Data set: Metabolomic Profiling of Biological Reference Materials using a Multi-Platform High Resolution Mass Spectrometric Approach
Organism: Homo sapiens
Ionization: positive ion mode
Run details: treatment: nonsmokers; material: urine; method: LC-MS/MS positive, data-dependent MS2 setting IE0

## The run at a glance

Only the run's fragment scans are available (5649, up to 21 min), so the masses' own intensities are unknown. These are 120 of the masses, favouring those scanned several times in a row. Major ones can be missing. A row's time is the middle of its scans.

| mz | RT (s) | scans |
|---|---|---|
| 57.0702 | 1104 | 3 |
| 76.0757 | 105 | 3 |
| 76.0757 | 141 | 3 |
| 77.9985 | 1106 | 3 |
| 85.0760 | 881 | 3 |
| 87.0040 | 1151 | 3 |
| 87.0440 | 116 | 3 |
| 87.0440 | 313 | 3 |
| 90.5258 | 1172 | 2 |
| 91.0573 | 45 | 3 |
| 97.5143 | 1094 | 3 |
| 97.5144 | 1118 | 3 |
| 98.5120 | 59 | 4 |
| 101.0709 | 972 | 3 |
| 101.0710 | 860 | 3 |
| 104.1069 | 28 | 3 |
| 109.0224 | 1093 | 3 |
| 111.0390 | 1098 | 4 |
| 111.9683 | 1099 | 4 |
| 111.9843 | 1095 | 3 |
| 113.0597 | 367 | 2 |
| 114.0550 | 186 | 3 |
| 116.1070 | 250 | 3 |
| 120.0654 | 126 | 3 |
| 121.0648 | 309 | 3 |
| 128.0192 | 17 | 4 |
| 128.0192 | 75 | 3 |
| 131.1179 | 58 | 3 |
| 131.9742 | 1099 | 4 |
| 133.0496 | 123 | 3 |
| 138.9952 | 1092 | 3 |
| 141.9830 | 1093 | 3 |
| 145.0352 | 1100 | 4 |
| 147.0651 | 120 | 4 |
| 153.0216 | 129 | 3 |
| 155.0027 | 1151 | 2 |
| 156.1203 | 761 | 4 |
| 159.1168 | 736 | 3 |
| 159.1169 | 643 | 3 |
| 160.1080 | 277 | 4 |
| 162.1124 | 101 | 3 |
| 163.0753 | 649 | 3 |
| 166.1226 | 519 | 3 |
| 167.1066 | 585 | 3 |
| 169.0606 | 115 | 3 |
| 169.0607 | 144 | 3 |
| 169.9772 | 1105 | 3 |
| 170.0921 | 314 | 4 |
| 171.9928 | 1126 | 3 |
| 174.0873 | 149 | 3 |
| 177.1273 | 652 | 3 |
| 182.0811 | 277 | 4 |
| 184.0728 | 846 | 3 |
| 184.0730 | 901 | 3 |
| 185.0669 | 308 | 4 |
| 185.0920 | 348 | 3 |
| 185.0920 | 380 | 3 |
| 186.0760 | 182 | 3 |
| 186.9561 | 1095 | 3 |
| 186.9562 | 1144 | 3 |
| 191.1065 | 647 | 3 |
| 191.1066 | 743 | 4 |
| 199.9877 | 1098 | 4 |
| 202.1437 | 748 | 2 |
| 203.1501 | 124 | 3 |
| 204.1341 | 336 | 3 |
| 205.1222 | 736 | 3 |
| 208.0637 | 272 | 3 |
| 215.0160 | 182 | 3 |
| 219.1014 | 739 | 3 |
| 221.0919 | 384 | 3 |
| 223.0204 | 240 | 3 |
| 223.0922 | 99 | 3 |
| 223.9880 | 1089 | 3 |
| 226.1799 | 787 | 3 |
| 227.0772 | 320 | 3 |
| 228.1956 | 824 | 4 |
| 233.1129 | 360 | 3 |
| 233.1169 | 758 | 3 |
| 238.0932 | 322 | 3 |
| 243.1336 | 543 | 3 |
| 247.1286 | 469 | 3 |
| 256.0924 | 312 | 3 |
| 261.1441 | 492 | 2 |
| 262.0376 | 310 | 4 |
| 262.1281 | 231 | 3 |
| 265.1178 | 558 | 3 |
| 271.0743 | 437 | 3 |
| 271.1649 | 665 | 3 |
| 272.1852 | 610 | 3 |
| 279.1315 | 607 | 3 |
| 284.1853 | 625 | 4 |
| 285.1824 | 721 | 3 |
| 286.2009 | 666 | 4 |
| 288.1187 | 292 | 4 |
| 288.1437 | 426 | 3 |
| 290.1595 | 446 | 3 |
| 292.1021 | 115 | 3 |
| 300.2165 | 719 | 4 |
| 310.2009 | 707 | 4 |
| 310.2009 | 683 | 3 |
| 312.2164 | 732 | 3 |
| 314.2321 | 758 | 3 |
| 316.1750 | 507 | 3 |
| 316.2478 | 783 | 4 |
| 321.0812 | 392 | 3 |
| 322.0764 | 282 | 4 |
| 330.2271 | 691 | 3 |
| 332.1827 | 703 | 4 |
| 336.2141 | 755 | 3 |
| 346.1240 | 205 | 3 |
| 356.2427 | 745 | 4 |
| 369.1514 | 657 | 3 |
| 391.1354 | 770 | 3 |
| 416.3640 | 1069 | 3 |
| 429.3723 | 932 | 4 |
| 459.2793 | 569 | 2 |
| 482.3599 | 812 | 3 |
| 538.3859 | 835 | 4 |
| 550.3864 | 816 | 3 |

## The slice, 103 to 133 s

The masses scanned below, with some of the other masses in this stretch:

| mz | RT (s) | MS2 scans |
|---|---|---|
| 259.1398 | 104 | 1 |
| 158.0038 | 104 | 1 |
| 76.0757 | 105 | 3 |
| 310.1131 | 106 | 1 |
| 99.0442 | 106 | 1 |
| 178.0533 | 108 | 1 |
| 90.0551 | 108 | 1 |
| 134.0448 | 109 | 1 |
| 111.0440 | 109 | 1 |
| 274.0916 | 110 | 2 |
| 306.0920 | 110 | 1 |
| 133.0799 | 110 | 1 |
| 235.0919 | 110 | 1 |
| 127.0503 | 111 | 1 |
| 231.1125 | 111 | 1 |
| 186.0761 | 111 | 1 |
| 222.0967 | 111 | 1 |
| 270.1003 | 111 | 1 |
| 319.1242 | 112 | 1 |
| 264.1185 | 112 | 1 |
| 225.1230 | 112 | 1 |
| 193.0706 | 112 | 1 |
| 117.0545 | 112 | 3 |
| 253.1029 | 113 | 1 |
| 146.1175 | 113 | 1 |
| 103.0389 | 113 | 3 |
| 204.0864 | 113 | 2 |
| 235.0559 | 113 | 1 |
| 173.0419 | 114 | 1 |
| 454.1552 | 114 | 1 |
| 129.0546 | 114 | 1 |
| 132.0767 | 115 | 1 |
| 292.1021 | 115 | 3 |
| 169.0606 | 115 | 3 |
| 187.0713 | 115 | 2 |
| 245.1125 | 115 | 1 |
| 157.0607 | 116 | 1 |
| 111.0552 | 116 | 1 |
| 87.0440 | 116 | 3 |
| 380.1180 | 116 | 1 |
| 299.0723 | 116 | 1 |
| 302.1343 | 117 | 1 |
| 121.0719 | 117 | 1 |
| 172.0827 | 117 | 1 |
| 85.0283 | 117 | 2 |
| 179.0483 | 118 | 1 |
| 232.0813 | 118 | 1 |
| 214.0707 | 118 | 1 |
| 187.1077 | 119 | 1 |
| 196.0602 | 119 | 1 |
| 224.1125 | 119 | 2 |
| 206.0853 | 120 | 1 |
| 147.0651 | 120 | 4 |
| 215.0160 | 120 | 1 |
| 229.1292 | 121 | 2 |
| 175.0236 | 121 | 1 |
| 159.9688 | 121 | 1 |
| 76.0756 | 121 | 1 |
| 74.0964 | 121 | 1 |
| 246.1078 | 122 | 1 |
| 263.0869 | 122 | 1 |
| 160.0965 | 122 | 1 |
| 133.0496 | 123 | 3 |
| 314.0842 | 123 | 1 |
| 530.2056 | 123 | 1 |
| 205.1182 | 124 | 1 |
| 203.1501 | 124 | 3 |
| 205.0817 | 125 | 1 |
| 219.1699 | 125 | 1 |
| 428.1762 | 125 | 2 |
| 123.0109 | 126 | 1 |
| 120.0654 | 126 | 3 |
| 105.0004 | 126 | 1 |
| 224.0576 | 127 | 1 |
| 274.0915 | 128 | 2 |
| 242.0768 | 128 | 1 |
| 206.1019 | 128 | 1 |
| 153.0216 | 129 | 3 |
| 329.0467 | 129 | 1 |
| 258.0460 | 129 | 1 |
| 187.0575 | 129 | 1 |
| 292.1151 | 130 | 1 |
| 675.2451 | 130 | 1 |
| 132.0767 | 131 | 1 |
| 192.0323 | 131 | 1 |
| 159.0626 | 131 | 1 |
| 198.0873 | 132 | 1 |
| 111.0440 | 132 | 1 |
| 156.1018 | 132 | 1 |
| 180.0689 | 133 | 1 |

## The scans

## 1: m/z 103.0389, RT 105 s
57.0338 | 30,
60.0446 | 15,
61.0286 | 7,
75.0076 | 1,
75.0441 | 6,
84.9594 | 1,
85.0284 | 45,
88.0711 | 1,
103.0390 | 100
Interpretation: C4H7O3+; most likely C4H6O3 as [M+H]+. No structure assigned. (p = 0.90).
Peak formulas, by exact mass: m/z 103.0390 C4H7O3+ precursor; m/z 85.0284 C4H5O2+; m/z 75.0441 C3H7O2+; m/z 61.0286 C2H5O2+; m/z 57.0338 C3H5O+

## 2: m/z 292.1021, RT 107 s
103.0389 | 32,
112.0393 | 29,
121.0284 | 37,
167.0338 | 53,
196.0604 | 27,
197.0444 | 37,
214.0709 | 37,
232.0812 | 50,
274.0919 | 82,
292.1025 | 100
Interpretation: The ion is C11H18NO8+. (p = 1.00).
Peak formulas, by exact mass: m/z 292.1025 C11H18NO8+ precursor; m/z 274.0919 C11H16NO7+; m/z 232.0812 C9H14NO6+; m/z 214.0709 C9H12NO5+; m/z 197.0444 C9H9O5+; m/z 196.0604 C9H10NO4+; m/z 167.0338 C8H7O4+; m/z 121.0284 C7H5O2+; m/z 112.0393 C5H6NO2+; m/z 103.0389 C4H7O3+

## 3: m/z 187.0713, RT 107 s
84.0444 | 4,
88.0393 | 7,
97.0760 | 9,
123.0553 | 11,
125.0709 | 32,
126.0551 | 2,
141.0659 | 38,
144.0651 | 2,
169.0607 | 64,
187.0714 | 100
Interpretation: C7H11N2O4+; most likely C7H10N2O4 as [M+H]+. No structure assigned. (p = 0.95).
Structure candidates for C7H10N2O4 [M+H]+, most likely first: 2,3-dihydroxy-3-(1-methylimidazol-4-yl)propanoic acid, Cn1cnc(C(O)C(O)C(=O)O)c1: 0.07; Pyroglutamylglycine, O=C(O)CNC(=O)C1CCC(O)=N1: 0.04; not listed: 0.89
Peak formulas, by exact mass: m/z 187.0714 C7H11N2O4+ precursor; m/z 169.0607 C7H9N2O3+; m/z 141.0659 C6H9N2O2+; m/z 125.0709 C6H9N2O+; m/z 123.0553 C6H7N2O+; m/z 97.0760 C5H9N2+; m/z 88.0393 C3H6NO2+; m/z 84.0444 C4H6NO+

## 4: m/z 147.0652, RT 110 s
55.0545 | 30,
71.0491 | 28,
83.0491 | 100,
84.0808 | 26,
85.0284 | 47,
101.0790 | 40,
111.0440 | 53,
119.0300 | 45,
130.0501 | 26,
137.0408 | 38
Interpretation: Neutral losses: 2 H2O to 111.0440, CH2O2 + H2O to 83.0491. Small ions: 85.0284 C4H5O2+, 84.0808 C5H10N+, 83.0491 C5H7O+, 71.0491 C4H7O+, 55.0545 C4H7+. No confident formula. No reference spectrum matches.

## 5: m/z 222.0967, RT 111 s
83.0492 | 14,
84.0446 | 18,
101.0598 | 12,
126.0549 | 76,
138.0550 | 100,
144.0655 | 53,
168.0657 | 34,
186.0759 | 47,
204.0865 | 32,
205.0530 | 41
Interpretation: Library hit: N-acetylglucosamine; C8H15NO6; [M+H]+; CC(=O)NC1C(O)OC(CO)C(O)C1O. Ambiguous: N-Acetyl-D-Mannosamine (CC(=O)NC(C=O)C(O)C(O)C(O)CO) fits too. (Organic oxygen compounds / Organooxygen compounds).
Peak formulas, by exact mass: m/z 204.0865 C8H14NO5+; m/z 186.0759 C8H12NO4+; m/z 168.0657 C8H10NO3+; m/z 144.0655 C6H10NO3+; m/z 138.0550 C7H8NO2+; m/z 126.0549 C6H8NO2+; m/z 84.0446 C4H6NO+

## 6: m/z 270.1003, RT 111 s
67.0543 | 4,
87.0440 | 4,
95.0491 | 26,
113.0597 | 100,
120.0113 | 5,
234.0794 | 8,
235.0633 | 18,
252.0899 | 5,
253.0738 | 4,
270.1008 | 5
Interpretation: The ion is C9H20NO6S+. (p = 0.99). Class: Carboxylic acids and derivatives.
Peak formulas, by exact mass: m/z 270.1008 C9H20NO6S+ precursor; m/z 253.0738 C9H17O6S+; m/z 252.0899 C9H18NO5S+; m/z 235.0633 C9H15O5S+; m/z 234.0794 C9H16NO4S+; m/z 120.0113 C3H6NO2S+; m/z 113.0597 C6H9O2+; m/z 95.0491 C6H7O+; m/z 67.0543 C5H7+

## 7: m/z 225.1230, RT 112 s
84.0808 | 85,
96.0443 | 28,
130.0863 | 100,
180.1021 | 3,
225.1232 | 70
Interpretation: The ion is C11H17N2O3+. (p = 1.00). Class: Carboxylic acids and derivatives.
Peak formulas, by exact mass: m/z 225.1232 C11H17N2O3+ precursor; m/z 130.0863 C6H12NO2+; m/z 96.0443 C5H6NO+; m/z 84.0808 C5H10N+

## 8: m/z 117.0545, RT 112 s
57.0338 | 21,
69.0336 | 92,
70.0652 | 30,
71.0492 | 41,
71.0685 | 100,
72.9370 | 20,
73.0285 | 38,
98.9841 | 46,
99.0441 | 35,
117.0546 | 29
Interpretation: Neutral losses: H2O to 99.0441, CH2O2 to 71.0492, C2H4O2 to 57.0338. Small ions: 99.0441 C5H7O2+, 73.0285 C3H5O2+, 71.0492 C4H7O+, 69.0336 C4H5O+, 57.0338 C3H5O+. No confident formula. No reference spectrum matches.

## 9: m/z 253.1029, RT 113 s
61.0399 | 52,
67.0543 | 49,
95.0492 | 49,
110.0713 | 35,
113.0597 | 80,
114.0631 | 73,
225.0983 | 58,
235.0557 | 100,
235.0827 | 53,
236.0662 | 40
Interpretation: Ion formula probably C8H17N2O7+. Another ion of the same compound would help confirm this.

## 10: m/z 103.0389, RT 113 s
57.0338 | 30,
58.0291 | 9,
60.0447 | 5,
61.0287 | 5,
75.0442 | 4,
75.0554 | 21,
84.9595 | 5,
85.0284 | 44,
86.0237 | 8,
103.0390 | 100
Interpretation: C4H7O3+; most likely C4H6O3 as [M+H]+. No structure assigned. (p = 0.86).
Peak formulas, by exact mass: m/z 103.0390 C4H7O3+ precursor; m/z 85.0284 C4H5O2+; m/z 75.0442 C3H7O2+; m/z 61.0287 C2H5O2+; m/z 57.0338 C3H5O+

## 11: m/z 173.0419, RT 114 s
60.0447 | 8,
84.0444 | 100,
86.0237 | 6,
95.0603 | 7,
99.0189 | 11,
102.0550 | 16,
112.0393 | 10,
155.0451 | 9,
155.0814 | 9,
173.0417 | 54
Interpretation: Small ions: 99.0189 C3H3N2O2+. No confident formula. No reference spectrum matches.

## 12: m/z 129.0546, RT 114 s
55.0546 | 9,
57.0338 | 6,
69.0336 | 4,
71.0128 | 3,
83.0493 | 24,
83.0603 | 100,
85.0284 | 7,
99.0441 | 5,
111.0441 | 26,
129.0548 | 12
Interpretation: The ion is C6H9O3+. May be an in-source fragment.

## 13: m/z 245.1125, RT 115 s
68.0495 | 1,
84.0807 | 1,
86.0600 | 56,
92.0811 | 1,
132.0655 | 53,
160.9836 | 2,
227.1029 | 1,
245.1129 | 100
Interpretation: C10H17N2O5+; most likely C10H16N2O5 as [M+H]+. No structure assigned. (p = 1.00). Class: Carboxylic acids and derivatives.
Structure candidates for C10H16N2O5 [M+H]+, most likely first: HPHP dipeptide, O=C(O)C1CC(O)CN1C(=O)C1CC(O)CN1: 0.32; O=C(OC(=O)C1CC(O)CN1)C1CC(O)CN1: 0.07; O=C(OC1CCNC1C(=O)O)C1NCCC1O: 0.07; O=C(OC1CCNC1C(=O)O)C1CC(O)CN1: 0.06; not listed: 0.48
Peak formulas, by exact mass: m/z 245.1129 C10H17N2O5+ precursor; m/z 132.0655 C5H10NO3+; m/z 86.0600 C4H8NO+

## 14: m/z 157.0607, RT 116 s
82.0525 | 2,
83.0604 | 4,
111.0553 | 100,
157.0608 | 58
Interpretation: Likely O=C(O)C(O)Cc1c[nH]cn1 (C6H8N2O3, [M+H]+). (p = 0.80). Class: Azoles.
Structure candidates for C6H8N2O3 [M+H]+, most likely first: O=C(O)C(O)Cc1c[nH]cn1: 0.80; not listed: 0.20
Peak formulas, by exact mass: m/z 157.0608 C6H9N2O3+ precursor; m/z 111.0553 C5H7N2O+; m/z 83.0604 C4H7N2+ (piece *Cc1c[nH]cn1)

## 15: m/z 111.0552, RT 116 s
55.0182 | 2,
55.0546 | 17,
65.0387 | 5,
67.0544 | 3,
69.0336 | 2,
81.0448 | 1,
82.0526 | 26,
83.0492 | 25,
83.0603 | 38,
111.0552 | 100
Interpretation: The ion is C5H7N2O+. (p = 1.00). Class: Azoles. May be an in-source fragment.
Peak formulas, by exact mass: m/z 111.0552 C5H7N2O+ precursor; m/z 83.0603 C4H7N2+; m/z 69.0336 C4H5O+; m/z 55.0546 C4H7+; m/z 55.0182 C3H3O+

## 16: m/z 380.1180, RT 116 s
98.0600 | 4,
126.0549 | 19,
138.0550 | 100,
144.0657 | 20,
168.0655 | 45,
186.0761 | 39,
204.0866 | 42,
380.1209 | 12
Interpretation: The ion is C14H22NO11+. (p = 0.99). Class: Organooxygen compounds.
Peak formulas, by exact mass: m/z 380.1209 C14H22NO11+ precursor; m/z 204.0866 C8H14NO5+; m/z 186.0761 C8H12NO4+; m/z 168.0655 C8H10NO3+; m/z 144.0657 C6H10NO3+; m/z 138.0550 C7H8NO2+; m/z 126.0549 C6H8NO2+

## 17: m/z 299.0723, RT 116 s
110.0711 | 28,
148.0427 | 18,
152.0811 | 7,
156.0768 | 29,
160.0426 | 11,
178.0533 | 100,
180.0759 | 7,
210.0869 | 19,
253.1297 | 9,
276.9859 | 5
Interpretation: No confident formula. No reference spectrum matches.

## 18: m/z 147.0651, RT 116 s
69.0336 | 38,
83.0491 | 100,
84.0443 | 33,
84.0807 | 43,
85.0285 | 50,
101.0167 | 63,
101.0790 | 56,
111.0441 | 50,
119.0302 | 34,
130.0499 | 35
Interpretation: Neutral losses: 2 H2O to 111.0441, CH2O2 + H2O to 83.0491. Small ions: 85.0285 C4H5O2+, 84.0807 C5H10N+, 84.0443 C4H6NO+, 83.0491 C5H7O+, 69.0336 C4H5O+. No confident formula. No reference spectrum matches.

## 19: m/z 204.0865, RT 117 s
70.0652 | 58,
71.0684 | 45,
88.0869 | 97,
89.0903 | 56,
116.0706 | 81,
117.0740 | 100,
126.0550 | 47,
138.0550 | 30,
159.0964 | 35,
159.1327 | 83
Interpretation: Ion formula probably C8H14NO5+.

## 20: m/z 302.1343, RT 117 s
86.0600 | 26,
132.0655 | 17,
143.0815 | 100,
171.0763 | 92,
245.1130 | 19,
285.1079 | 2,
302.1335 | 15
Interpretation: Likely NCC(=O)N1CC(O)CC1C(=O)N1CC(O)CC1C(=O)O or a close isomer (C12H19N3O6, [M+H]+). (p = 0.72). Class: Carboxylic acids and derivatives.
Peak formulas, by exact mass: m/z 302.1335 C12H20N3O6+ precursor; m/z 245.1130 C10H17N2O5+; m/z 171.0763 C7H11N2O3+; m/z 143.0815 C6H11N2O2+; m/z 132.0655 C5H10NO3+; m/z 86.0600 C4H8NO+

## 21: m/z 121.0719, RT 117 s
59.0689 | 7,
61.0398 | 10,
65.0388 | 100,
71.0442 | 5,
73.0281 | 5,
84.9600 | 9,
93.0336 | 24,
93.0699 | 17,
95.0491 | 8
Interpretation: Ion formula probably C2H9N4O2+. Another ion of the same compound would help confirm this. Some main peaks are unassigned, so the spectrum may be mixed.

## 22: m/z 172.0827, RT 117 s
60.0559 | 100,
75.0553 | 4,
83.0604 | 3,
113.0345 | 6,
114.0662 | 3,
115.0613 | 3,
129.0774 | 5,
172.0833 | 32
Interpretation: C5H10N5O2+; most likely C5H9N5O2 as [M+H]+. No structure assigned. (p = 0.93).
Peak formulas, by exact mass: m/z 172.0833 C5H10N5O2+ precursor; m/z 129.0774 C4H9N4O+; m/z 113.0345 C4H5N2O2+

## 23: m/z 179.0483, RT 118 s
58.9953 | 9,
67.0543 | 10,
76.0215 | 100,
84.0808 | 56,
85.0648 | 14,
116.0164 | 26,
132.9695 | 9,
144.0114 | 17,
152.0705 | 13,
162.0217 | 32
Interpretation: Likely Cys-gly, NC(CS)C(=O)NCC(=O)O or a close isomer (C5H10N2O3S, [M+H]+). (p = 0.82). Class: Carboxylic acids and derivatives.
Peak formulas, by exact mass: m/z 162.0217 C5H8NO3S+; m/z 144.0114 C5H6NO2S+; m/z 116.0164 C4H6NOS+; m/z 85.0648 C5H9O+; m/z 84.0808 C5H10N+; m/z 76.0215 C2H6NS+; m/z 67.0543 C5H7+; m/z 58.9953 C2H3S+

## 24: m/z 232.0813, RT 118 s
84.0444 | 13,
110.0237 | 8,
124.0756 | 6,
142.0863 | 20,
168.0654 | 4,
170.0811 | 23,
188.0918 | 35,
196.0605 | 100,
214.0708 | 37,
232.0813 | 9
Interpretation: The ion is C9H14NO6+. (p = 1.00).
Peak formulas, by exact mass: m/z 232.0813 C9H14NO6+ precursor; m/z 214.0708 C9H12NO5+; m/z 196.0605 C9H10NO4+; m/z 188.0918 C8H14NO4+; m/z 170.0811 C8H12NO3+; m/z 142.0863 C7H12NO2+; m/z 124.0756 C7H10NO+; m/z 110.0237 C5H4NO2+; m/z 84.0444 C4H6NO+

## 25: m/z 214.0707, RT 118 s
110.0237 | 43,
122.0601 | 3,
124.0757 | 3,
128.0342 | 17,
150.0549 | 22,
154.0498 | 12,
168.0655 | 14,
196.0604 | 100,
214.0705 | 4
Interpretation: The ion is C9H12NO5+. (p = 1.00).
Peak formulas, by exact mass: m/z 214.0705 C9H12NO5+ precursor; m/z 196.0604 C9H10NO4+; m/z 168.0655 C8H10NO3+; m/z 154.0498 C7H8NO3+; m/z 150.0549 C8H8NO2+; m/z 128.0342 C5H6NO3+; m/z 110.0237 C5H4NO2+

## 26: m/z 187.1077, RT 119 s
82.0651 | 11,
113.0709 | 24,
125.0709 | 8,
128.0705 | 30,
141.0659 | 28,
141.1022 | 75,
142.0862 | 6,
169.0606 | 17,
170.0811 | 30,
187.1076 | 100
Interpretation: The ion is C8H15N2O3+. (p = 0.99). Class: Carboxylic acids and derivatives.
Peak formulas, by exact mass: m/z 187.1076 C8H15N2O3+ precursor; m/z 170.0811 C8H12NO3+; m/z 142.0862 C7H12NO2+; m/z 141.1022 C7H13N2O+; m/z 141.0659 C6H9N2O2+; m/z 128.0705 C6H10NO2+; m/z 125.0709 C6H9N2O+; m/z 113.0709 C5H9N2O+; m/z 82.0651 C5H8N+

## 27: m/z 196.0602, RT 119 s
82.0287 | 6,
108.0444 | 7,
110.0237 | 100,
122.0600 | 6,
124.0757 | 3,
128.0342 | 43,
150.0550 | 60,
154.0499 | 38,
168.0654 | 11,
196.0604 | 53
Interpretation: The ion is C9H10NO4+. May be an in-source fragment. (p = 1.00).
Peak formulas, by exact mass: m/z 196.0604 C9H10NO4+ precursor; m/z 168.0654 C8H10NO3+; m/z 154.0499 C7H8NO3+; m/z 150.0550 C8H8NO2+; m/z 128.0342 C5H6NO3+; m/z 122.0600 C7H8NO+; m/z 110.0237 C5H4NO2+; m/z 108.0444 C6H6NO+; m/z 82.0287 C4H4NO+

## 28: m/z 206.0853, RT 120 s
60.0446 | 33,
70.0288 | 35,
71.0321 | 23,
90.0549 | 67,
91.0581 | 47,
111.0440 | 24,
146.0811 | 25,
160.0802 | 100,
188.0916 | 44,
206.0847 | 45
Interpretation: C7H13N2O5+; most likely C7H12N2O5 as [M+H]+. No structure assigned. What was isolated is the M+1 isotope of that ion. (p = 0.89)

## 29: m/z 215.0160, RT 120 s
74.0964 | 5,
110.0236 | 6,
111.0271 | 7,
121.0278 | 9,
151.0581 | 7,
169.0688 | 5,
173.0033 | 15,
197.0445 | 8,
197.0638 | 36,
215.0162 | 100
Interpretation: Small ions: 110.0236 C5H4NO2+. No confident formula. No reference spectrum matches.

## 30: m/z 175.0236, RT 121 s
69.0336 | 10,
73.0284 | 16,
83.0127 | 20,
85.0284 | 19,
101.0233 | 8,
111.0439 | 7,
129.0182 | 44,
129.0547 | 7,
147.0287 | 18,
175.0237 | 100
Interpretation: The ion is C6H7O6+. (p = 0.99).
Peak formulas, by exact mass: m/z 175.0237 C6H7O6+ precursor; m/z 147.0287 C5H7O5+; m/z 129.0182 C5H5O4+; m/z 101.0233 C4H5O3+; m/z 85.0284 C4H5O2+; m/z 83.0127 C4H3O2+; m/z 73.0284 C3H5O2+; m/z 69.0336 C4H5O+

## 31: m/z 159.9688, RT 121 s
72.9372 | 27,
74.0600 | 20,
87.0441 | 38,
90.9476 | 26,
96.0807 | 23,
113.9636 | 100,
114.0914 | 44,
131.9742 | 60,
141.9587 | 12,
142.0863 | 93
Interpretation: Likely iron adduct ion: FeC3H6NO3+. (p = 0.97)

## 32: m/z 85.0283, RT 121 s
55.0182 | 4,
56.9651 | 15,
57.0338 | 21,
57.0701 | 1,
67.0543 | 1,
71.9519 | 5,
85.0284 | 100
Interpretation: C4H5O2+; most likely C4H4O2 as [M+H]+. No structure assigned. (p = 0.88).
Peak formulas, by exact mass: m/z 85.0284 C4H5O2+ precursor; m/z 57.0338 C3H5O+; m/z 55.0182 C3H3O+

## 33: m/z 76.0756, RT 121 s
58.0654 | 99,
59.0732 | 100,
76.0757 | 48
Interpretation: Tentatively Trimethylamine N-oxide, C[N+](C)(C)[O-] (C3H9NO, [M+H]+). (p = 0.64).
Structure candidates for C3H9NO [M+H]+, most likely first: Trimethylamine N-oxide, C[N+](C)(C)[O-]: 0.64; not listed: 0.36
Peak formulas, by exact mass: m/z 76.0757 C3H10NO+ precursor; m/z 58.0654 C3H8N+

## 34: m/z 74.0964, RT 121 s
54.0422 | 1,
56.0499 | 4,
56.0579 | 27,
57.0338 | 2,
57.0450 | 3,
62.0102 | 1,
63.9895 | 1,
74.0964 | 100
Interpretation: The ion is C4H12N+.

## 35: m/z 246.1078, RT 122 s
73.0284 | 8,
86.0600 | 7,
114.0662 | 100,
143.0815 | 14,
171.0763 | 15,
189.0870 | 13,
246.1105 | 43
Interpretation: C9H16N3O5+; most likely C9H15N3O5 as [M+H]+. No structure assigned. (p = 0.87).
Structure candidates for C9H15N3O5 [M+H]+, most likely first: NC1=NC(=O)N(C2OC(CO)C(O)C2O)CC1: 0.17; not listed: 0.83
Peak formulas, by exact mass: m/z 246.1105 C9H16N3O5+ precursor; m/z 189.0870 C7H13N2O4+; m/z 171.0763 C7H11N2O3+; m/z 143.0815 C6H11N2O2+; m/z 114.0662 C4H8N3O+; m/z 86.0600 C4H8NO+; m/z 73.0284 C3H5O2+

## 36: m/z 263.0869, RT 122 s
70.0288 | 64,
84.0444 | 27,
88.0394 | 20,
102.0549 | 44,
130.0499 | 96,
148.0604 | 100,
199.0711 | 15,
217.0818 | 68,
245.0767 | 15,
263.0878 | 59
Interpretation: C9H15N2O7+; most likely C9H14N2O7 as [M+H]+. No structure assigned. (p = 1.00).
Structure candidates for C9H14N2O7 [M+H]+, most likely first: beta-Asp-Glu, NC(CC(=O)NC(CCC(=O)O)C(=O)O)C(=O)O: 0.28; Asp-Glu, NC(CC(=O)O)C(=O)NC(CCC(=O)O)C(=O)O: 0.04; not listed: 0.68
Peak formulas, by exact mass: m/z 263.0878 C9H15N2O7+ precursor; m/z 245.0767 C9H13N2O6+; m/z 217.0818 C8H13N2O5+; m/z 199.0711 C8H11N2O4+; m/z 148.0604 C5H10NO4+; m/z 130.0499 C5H8NO3+; m/z 102.0549 C4H8NO2+; m/z 88.0394 C3H6NO2+; m/z 84.0444 C4H6NO+; m/z 70.0288 C3H4NO+

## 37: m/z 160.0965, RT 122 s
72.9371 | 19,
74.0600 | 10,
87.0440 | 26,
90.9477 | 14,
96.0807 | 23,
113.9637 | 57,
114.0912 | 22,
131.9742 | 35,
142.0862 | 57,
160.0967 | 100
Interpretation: The ion is C7H14NO3+. This scan alone may not settle the call. (p = 0.97).
Peak formulas, by exact mass: m/z 160.0967 C7H14NO3+ precursor; m/z 142.0862 C7H12NO2+; m/z 114.0912 C6H12NO+; m/z 96.0807 C6H10N+; m/z 87.0440 C4H7O2+; m/z 74.0600 C3H8NO+

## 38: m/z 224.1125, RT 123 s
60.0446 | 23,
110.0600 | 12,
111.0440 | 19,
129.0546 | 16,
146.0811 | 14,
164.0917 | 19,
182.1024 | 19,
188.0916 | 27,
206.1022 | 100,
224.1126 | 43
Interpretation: C8H18NO6+; most likely C8H17NO6 as [M+H]+. No structure assigned. (p = 1.00). Class: Organooxygen compounds.
Structure candidates for C8H17NO6 [M+H]+, most likely first: N-(1,3,4,5,6-pentahydroxyhexan-2-yl)acetamide, CC(=O)NC(CO)C(O)C(O)C(O)CO: 0.45; N-[(2S,3R,4R,5R)-2,3,4,5,6-pentahydroxyhexyl]acetamide, CC(=O)NCC(O)C(O)C(O)C(O)CO: 0.10; CC(=O)NC(CO)C(O)C(CO)OCO: 0.04; not listed: 0.41
Peak formulas, by exact mass: m/z 224.1126 C8H18NO6+ precursor; m/z 206.1022 C8H16NO5+; m/z 188.0916 C8H14NO4+; m/z 182.1024 C6H16NO5+; m/z 164.0917 C6H14NO4+; m/z 146.0811 C6H12NO3+; m/z 129.0546 C6H9O3+; m/z 111.0440 C6H7O2+; m/z 110.0600 C6H8NO+; m/z 60.0446 C2H6NO+

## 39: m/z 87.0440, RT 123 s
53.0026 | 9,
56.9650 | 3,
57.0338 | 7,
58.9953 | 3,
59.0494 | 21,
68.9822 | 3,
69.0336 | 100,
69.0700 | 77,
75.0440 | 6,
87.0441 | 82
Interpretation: C4H7O2+; most likely C4H6O2 as [M+H]+. No structure assigned. (p = 0.97).
Structure candidates for C4H6O2 [M+H]+, most likely first: 1,4-Butynediol, OCC#CCO: 0.05; O=C1CCOC1: 0.03; CC(=O)C(C)=O: 0.03; not listed: 0.89
Peak formulas, by exact mass: m/z 87.0441 C4H7O2+ precursor; m/z 69.0336 C4H5O+; m/z 59.0494 C3H7O+; m/z 57.0338 C3H5O+; m/z 53.0026 C3HO+

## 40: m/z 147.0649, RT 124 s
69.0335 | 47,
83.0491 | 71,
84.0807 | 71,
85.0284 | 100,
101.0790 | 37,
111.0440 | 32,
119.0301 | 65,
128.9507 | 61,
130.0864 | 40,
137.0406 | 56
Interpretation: Neutral losses: 2 H2O to 111.0440, CH2O2 + H2O to 83.0491. Small ions: 85.0284 C4H5O2+, 84.0807 C5H10N+, 83.0491 C5H7O+, 69.0335 C4H5O+. No confident formula. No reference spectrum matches.

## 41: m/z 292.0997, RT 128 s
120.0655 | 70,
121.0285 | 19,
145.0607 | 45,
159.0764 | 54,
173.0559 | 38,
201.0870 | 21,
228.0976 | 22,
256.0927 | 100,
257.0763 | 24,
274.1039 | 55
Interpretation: Ion formula probably C9H19NNaO8+. Another ion of the same compound would help confirm this. Some main peaks are unassigned, so the spectrum may be mixed.

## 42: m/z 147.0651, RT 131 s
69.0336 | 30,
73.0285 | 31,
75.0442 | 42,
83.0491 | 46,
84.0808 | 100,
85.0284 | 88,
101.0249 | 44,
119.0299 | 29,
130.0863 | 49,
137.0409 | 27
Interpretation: Neutral losses: CH2O2 + H2O to 83.0491. Small ions: 85.0284 C4H5O2+, 84.0808 C5H10N+, 83.0491 C5H7O+, 75.0442 C3H7O2+, 73.0285 C3H5O2+, 69.0336 C4H5O+. No confident formula. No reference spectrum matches.

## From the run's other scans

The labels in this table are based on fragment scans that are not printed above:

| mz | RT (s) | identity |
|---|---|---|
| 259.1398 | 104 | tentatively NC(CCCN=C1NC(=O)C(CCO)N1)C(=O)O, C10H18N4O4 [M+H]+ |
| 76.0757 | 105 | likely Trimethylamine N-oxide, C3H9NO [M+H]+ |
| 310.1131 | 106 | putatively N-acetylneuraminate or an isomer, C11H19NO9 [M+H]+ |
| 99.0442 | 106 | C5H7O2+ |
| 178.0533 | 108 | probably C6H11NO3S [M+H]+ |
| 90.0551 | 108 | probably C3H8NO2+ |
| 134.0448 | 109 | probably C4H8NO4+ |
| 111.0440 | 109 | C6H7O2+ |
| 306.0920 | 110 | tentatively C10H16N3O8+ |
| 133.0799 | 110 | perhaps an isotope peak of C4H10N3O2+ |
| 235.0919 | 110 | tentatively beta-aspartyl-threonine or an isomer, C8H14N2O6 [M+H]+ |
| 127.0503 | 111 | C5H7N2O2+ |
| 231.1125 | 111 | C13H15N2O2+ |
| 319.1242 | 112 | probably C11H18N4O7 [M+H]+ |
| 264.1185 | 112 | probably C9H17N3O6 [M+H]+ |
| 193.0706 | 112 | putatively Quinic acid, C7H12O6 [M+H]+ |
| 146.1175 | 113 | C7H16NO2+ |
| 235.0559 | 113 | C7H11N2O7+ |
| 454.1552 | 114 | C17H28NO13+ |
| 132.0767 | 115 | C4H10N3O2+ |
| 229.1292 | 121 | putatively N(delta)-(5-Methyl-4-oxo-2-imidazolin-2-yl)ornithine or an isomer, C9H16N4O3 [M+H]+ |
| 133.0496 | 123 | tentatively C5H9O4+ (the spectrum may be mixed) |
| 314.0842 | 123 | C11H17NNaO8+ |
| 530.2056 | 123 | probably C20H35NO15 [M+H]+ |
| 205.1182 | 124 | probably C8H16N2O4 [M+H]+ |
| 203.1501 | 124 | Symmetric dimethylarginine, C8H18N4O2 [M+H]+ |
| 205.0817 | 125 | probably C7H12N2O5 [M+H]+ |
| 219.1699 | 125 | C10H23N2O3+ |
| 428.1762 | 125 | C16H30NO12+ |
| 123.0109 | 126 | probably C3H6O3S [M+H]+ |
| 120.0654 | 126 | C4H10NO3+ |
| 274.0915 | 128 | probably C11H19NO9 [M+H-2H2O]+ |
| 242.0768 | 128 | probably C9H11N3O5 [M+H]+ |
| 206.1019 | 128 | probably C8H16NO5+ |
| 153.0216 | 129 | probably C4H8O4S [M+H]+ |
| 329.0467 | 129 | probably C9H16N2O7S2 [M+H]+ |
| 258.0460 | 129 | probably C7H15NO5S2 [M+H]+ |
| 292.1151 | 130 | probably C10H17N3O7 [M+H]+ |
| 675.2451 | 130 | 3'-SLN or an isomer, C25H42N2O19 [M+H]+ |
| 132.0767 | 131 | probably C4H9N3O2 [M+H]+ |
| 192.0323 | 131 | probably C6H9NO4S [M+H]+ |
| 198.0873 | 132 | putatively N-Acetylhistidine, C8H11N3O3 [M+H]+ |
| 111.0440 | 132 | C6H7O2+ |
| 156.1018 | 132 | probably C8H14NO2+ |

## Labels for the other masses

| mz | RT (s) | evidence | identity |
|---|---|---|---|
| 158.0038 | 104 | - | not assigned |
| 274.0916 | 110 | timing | probably [M+H-2H2O]+ of the molecule that gives 310.1131 (putatively N-acetylneuraminate or an isomer) |
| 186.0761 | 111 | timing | probably [M+H-2H2O]+ of the molecule that gives 222.0967 (putatively N-acetylglucosamine or an isomer) |
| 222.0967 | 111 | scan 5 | putatively N-acetylglucosamine or an isomer, C8H15NO6 [M+H]+ |
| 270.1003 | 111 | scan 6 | C9H20NO6S+ |
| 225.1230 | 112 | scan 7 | C11H17N2O3+ |
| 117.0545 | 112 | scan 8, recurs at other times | not assigned (perhaps background, or a peak's tail) |
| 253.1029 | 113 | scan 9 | tentatively C8H17N2O7+ |
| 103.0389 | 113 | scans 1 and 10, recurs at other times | probably C4H6O3 [M+H]+ (perhaps background, or a peak's tail) |
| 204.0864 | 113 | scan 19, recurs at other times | tentatively C8H14NO5+ (perhaps background, or a peak's tail) |
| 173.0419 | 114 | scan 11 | not assigned |
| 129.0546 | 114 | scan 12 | probably C6H9O3+ |
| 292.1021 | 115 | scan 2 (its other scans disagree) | C11H18NO8+ |
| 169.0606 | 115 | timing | probably [M+H-H2O]+ of the molecule that gives 187.0713 (C7H10N2O4) |
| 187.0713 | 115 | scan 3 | probably C7H10N2O4 [M+H]+ |
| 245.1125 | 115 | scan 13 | probably C10H16N2O5 [M+H]+ |
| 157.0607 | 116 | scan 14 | likely O=C(O)C(O)Cc1c[nH]cn1, C6H8N2O3 [M+H]+ |
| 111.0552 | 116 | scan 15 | C5H7N2O+ |
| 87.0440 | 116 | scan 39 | probably C4H6O2 [M+H]+ |
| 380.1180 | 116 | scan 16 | C14H22NO11+ |
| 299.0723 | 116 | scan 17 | not assigned |
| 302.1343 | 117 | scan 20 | likely NCC(=O)N1CC(O)CC1C(=O)N1CC(O)CC1C(=O)O or an isomer, C12H19N3O6 [M+H]+ |
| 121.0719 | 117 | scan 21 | tentatively C2H9N4O2+ (the spectrum may be mixed) |
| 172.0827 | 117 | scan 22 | probably C5H9N5O2 [M+H]+ |
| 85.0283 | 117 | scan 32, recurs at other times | probably C4H4O2 [M+H]+ (perhaps background, or a peak's tail) |
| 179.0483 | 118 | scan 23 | likely Cys-gly or an isomer, C5H10N2O3S [M+H]+ |
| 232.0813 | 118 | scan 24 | C9H14NO6+ |
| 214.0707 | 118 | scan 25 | C9H12NO5+ |
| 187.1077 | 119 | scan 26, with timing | probably [M+H-H2O]+ of the molecule that gives 205.1182 (C8H16N2O4) |
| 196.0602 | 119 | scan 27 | C9H10NO4+ |
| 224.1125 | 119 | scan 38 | probably C8H17NO6 [M+H]+ |
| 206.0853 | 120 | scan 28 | perhaps an isotope peak of C7H13N2O5+ |
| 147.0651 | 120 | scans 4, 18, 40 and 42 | not assigned |
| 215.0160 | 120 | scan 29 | not assigned |
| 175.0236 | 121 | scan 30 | C6H7O6+ |
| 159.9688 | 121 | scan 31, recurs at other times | probably an iron adduct ion (perhaps background, or a peak's tail) |
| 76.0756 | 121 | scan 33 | tentatively Trimethylamine N-oxide, C3H9NO [M+H]+ |
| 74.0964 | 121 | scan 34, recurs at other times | probably C4H12N+ (perhaps background, or a peak's tail) |
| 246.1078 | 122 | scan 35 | probably C9H15N3O5 [M+H]+ |
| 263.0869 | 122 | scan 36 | probably C9H14N2O7 [M+H]+ |
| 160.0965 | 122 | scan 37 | probably C7H14NO3+ |
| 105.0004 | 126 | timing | probably [M+H-H2O]+ of the molecule that gives 123.0109 (C3H6O3S) |
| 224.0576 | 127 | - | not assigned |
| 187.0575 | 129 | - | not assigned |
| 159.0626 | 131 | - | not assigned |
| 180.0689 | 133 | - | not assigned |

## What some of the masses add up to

- At 106 s, 2 masses probably come from one molecule, putatively N-acetylneuraminate or an isomer (C11H19NO9): 310.1131 [M+H]+ and 274.0916 [M+H-2H2O]+.
- At 111 s, 2 masses probably come from one molecule, putatively N-acetylglucosamine or an isomer (C8H15NO6): 222.0967 [M+H]+ and 186.0761 [M+H-2H2O]+.
- At 115 s, 2 masses probably come from one molecule, C7H10N2O4: 187.0713 [M+H]+ and 169.0606 [M+H-H2O]+.
- At 124 s, 2 masses probably come from one molecule, C8H16N2O4: 205.1182 [M+H]+ and 187.1077 [M+H-H2O]+.
- At 126 s, 2 masses probably come from one molecule, C3H6O3S: 123.0109 [M+H]+ and 105.0004 [M+H-H2O]+.